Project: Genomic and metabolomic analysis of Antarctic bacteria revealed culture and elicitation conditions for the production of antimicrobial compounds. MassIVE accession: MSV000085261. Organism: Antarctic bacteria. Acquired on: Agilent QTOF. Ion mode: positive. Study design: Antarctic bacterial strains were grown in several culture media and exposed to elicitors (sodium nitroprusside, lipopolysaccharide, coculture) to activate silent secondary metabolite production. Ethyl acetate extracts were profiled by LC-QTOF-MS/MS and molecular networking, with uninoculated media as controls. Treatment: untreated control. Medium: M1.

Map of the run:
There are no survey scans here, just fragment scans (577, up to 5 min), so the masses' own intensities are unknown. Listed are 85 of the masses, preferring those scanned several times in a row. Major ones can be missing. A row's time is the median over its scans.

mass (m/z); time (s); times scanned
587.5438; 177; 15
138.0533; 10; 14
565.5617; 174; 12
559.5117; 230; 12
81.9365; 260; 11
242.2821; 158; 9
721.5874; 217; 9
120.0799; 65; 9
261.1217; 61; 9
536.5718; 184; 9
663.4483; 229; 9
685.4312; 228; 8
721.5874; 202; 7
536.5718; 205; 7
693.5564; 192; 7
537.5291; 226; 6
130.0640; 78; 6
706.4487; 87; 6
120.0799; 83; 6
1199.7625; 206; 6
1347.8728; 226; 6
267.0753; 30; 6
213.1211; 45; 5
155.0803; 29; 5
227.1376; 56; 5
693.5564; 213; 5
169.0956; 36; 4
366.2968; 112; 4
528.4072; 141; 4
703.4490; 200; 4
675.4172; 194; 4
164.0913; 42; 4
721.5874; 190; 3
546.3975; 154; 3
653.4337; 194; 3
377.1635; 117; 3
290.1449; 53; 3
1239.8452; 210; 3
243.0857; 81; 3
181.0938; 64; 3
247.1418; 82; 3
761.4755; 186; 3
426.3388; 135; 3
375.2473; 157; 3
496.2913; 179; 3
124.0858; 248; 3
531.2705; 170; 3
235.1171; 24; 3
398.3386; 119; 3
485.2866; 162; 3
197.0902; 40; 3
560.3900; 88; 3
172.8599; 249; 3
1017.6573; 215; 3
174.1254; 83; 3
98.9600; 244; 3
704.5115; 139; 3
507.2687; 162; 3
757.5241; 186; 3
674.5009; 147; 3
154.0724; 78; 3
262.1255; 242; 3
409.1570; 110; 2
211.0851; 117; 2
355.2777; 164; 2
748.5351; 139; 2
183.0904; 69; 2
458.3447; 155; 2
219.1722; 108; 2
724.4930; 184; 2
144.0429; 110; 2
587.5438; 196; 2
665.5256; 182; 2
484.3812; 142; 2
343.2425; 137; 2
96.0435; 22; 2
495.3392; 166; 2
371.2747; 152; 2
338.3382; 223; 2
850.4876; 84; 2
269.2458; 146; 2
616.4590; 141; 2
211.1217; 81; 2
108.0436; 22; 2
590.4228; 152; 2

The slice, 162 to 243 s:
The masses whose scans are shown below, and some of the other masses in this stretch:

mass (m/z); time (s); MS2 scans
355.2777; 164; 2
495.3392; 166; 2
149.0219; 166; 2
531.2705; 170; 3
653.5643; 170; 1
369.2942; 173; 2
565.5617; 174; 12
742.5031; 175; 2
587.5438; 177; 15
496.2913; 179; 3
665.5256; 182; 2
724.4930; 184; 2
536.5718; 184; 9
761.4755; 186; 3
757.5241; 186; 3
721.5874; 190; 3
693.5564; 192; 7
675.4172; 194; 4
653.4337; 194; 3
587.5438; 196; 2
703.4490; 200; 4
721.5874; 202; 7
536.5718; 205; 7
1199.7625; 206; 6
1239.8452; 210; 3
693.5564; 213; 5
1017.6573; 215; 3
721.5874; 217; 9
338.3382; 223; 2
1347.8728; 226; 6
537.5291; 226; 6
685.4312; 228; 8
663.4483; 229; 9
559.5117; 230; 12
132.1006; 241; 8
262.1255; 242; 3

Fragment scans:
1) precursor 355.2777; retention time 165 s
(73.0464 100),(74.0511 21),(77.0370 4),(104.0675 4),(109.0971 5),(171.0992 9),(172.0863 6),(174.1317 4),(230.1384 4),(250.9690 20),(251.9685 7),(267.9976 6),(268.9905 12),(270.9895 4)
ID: Likely siloxane background ion. This scan alone may not settle the call.

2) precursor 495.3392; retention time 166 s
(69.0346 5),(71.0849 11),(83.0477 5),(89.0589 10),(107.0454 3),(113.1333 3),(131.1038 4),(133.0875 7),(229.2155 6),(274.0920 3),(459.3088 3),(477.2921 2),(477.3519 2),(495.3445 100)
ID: Low-mass fragments fit 113.1333 C8H17+, 89.0589 C4H9O2+, 71.0849 C5H11+, 69.0346 C4H5O+. Possible markers: 89.0589 (polyethylene glycol unit). Ranked ion formulas (unconfirmed): C27H47N2O6+ 0.14.

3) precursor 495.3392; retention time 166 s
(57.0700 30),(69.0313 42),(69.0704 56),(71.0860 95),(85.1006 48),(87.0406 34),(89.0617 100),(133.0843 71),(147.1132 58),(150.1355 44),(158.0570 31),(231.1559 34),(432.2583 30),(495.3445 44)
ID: Low-mass fragments fit 85.1006 C6H13+, 71.0860 C5H11+, 69.0704 C5H9+, 57.0700 C4H9+.

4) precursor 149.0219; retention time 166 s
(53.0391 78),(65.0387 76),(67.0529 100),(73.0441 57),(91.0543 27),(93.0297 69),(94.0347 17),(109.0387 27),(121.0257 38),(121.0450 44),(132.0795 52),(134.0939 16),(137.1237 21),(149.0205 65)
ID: Low-mass fragments fit 65.0387 C5H5+, 53.0391 C4H5+.

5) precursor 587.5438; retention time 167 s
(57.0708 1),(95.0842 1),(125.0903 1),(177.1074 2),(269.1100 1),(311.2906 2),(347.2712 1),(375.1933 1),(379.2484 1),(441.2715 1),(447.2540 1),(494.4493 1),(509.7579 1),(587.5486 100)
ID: The ion is C36H72N2NaO2+. This ion alone may not settle the call.

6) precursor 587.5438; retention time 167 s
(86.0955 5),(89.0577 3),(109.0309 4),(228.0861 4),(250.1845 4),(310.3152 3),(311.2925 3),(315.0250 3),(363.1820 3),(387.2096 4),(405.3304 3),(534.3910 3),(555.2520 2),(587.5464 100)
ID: The ion is C36H72N2NaO2+. This ion alone may not settle the call.

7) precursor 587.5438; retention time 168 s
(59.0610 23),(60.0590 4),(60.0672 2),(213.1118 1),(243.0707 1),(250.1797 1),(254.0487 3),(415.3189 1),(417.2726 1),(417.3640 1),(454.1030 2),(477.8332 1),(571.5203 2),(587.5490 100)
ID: [M+Na]+ of C36H72N2O2; a weak lead is N-[2-(hexadecanoylamino)ethyl]octadecanamide, CCCCCCCCCCCCCCCCCC(=O)NCCNC(=O)CCCCCCCCCCCCCCC or something close to it. This ion alone may not settle the call.
Annotated peaks:
59.0610 = C2H7N2+
571.5203 = C35H68N2NaO2+
587.5490 = C36H72N2NaO2+ precursor

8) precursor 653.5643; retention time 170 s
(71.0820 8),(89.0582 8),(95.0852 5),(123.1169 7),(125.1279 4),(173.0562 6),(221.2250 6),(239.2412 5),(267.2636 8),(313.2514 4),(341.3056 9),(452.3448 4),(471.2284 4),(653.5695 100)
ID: Best ion formula, uncertain: C40H77O6+. This scan alone may not settle the call.

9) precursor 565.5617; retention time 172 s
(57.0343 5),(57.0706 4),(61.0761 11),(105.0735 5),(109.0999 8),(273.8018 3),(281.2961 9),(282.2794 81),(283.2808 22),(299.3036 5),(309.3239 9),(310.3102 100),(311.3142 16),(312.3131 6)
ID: Comes out with scan 7, and together they fit one molecule, C36H72N2O2, as [M+Na]+ there and [M+H]+ here. [M+H]+ of C36H72N2O2; probably N-[2-(hexadecanoylamino)ethyl]octadecanamide, CCCCCCCCCCCCCCCCCC(=O)NCCNC(=O)CCCCCCCCCCCCCCC or a near isomer.
Annotated peaks:
57.0343 = C3H5O+
57.0706 = C4H9+
61.0761 = C2H9N2+
109.0999 = C8H13+
281.2961 = C18H37N2+
282.2794 = C18H36NO+
299.3036 = C18H39N2O+
309.3239 = C20H41N2+
310.3102 = C20H40NO+

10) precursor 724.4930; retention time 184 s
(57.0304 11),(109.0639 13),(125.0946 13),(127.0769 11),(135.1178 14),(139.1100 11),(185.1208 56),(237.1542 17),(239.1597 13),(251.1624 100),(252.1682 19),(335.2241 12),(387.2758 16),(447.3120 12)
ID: Low-mass fragments fit 135.1178 C10H15+.

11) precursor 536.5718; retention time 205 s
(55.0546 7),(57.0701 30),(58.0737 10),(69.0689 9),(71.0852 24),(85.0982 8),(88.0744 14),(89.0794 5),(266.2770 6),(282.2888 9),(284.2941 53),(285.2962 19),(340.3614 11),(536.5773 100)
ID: Likely formula C36H73NO ([M+H]+, ion C36H74NO+). Class: Fatty Acyls.
Annotated peaks:
55.0546 = C4H7+
57.0701 = C4H9+
69.0689 = C5H9+
71.0852 = C5H11+
88.0744 = C4H10NO+
284.2941 = C18H38NO+
536.5773 = C36H74NO+ precursor

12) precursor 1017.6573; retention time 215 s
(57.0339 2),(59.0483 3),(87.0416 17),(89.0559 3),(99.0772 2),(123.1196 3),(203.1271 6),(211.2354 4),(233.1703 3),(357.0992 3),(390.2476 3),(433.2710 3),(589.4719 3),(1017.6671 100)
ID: Low-mass fragments fit 59.0483 C3H7O+, 57.0339 C3H5O+.

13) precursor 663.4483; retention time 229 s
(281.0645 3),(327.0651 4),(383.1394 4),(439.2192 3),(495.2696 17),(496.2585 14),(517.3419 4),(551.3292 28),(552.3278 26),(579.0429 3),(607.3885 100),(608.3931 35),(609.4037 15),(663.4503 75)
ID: Formula C42H63O4P, ion [M+H]+. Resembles Tris(2,4-di-tert-butylphenyl)phosphate (CC(C)(C)c1ccc(OP(=O)(Oc2ccc(C(C)(C)C)cc2C(C)(C)C)Oc2ccc(C(C)(C)C)cc2C(C)(C)C)c(C(C)(C)C)c1) but not peak for peak; possibly an isomer.
Annotated peaks:
383.1394 = C22H24O4P+
551.3292 = C34H48O4P+
607.3885 = C38H56O4P+
609.4037 = C38H58O4P+
663.4503 = C42H64O4P+ precursor

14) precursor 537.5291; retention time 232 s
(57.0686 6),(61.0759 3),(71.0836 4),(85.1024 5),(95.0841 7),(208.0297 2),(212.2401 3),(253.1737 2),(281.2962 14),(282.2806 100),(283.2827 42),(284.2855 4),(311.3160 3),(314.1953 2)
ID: The ion is C34H69N2O2+.
Annotated peaks:
57.0686 = C4H9+
85.1024 = C6H13+
95.0841 = C7H11+
281.2962 = C18H37N2+
282.2806 = C18H36NO+

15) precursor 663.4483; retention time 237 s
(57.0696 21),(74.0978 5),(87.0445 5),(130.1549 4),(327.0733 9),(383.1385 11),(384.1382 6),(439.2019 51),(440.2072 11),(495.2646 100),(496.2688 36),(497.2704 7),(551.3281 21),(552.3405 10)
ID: C42H63O4P, [M+H]+: Tris(2,4-di-tert-butylphenyl)phosphate or an isomer (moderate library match). CC(C)(C)c1ccc(OP(=O)(Oc2ccc(C(C)(C)C)cc2C(C)(C)C)Oc2ccc(C(C)(C)C)cc2C(C)(C)C)c(C(C)(C)C)c1.
Annotated peaks:
383.1385 = C22H24O4P+
439.2019 = C26H32O4P+
495.2646 = C30H40O4P+
551.3281 = C34H48O4P+

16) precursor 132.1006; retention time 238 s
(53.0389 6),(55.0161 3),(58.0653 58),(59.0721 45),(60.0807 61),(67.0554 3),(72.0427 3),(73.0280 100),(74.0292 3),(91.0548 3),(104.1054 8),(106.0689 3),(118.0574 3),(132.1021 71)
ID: The ion is C6H14NO2+. Class: Organonitrogen compounds.
Structure candidates for C6H13NO2 [M+H]+, most likely first:
Beta-alanine betaine, C[N+](C)(C)CCC(=O)[O-] (0.52)
something else (0.48)
Annotated peaks:
53.0389 = C4H5+
58.0653 = C3H8N+
60.0807 = C3H10N+
73.0280 = C3H5O2+
104.1054 = C5H14NO+
132.1021 = C6H14NO2+ precursor

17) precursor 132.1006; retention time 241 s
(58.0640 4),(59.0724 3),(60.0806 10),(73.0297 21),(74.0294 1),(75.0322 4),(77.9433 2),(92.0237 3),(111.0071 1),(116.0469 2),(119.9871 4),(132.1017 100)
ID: The ion is C6H14NO2+.
Structure candidates for C6H14NO2 [M]+, most likely first:
2-formyloxyethyl(trimethyl)azanium, C[N+](C)(C)CCOC=O (0.04)
(2-hydroxy-3-oxopropyl)-trimethylazanium, C[N+](C)(C)CC(O)C=O (0.04)
acetyloxymethyl(trimethyl)azanium, CC(=O)OC[N+](C)(C)C (0.03)
something else (0.89)
Annotated peaks:
58.0640 = C3H8N+
60.0806 = C3H10N+
73.0297 = C3H5O2+
132.1017 = C6H14NO2+ precursor

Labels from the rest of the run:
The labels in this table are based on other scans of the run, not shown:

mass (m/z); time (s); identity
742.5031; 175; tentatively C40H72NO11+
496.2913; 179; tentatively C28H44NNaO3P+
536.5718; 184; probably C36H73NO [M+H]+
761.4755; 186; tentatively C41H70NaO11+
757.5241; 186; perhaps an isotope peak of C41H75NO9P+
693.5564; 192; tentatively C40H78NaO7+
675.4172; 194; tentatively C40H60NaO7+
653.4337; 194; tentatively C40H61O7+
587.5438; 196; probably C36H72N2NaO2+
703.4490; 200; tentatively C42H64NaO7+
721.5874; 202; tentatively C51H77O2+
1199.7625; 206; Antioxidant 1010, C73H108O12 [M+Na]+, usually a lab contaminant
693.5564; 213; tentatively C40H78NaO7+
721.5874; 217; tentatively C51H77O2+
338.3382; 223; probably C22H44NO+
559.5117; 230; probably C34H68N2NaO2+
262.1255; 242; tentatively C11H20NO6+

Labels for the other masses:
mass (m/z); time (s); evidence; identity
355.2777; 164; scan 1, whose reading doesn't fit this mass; unassigned
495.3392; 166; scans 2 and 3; unassigned
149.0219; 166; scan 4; unassigned
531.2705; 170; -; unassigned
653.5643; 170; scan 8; tentatively C40H77O6+
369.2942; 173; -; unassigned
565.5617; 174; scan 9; likely N-[2-(hexadecanoylamino)ethyl]octadecanamide or an isomer, C36H72N2O2 [M+H]+, usually a lab contaminant
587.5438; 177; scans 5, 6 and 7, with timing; probably [M+Na]+ of the molecule that gives 565.5617 (likely N-[2-(hexadecanoylamino)ethyl]octadecanamide or an isomer), usually a lab contaminant
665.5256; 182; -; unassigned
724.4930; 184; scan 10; unassigned
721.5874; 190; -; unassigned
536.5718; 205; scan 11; probably C36H73NO [M+H]+
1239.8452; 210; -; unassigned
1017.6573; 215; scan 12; unassigned
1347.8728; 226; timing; probably [2M+Na]+ of the molecule that gives 663.4483 (tentatively Tris(2,4-di-tert-butylphenyl)phosphate or an isomer), usually a lab contaminant
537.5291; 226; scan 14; C34H69N2O2+
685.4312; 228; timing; probably [M+Na]+ of the molecule that gives 663.4483 (tentatively Tris(2,4-di-tert-butylphenyl)phosphate or an isomer), usually a lab contaminant
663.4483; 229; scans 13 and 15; tentatively Tris(2,4-di-tert-butylphenyl)phosphate or an isomer, C42H63O4P [M+H]+, usually a lab contaminant
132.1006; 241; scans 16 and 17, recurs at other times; C6H14NO2+ (perhaps background, or a peak's tail)

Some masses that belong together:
- At 174 s, 2 masses probably come from one molecule, likely N-[2-(hexadecanoylamino)ethyl]octadecanamide or an isomer (C36H72N2O2), usually a lab contaminant: 565.5617 [M+H]+ and 587.5438 [M+Na]+.
- At 229 s, 3 masses probably come from one molecule, tentatively Tris(2,4-di-tert-butylphenyl)phosphate or an isomer (C42H63O4P), usually a lab contaminant: 663.4483 [M+H]+, 685.4312 [M+Na]+ and 1347.8728 [2M+Na]+.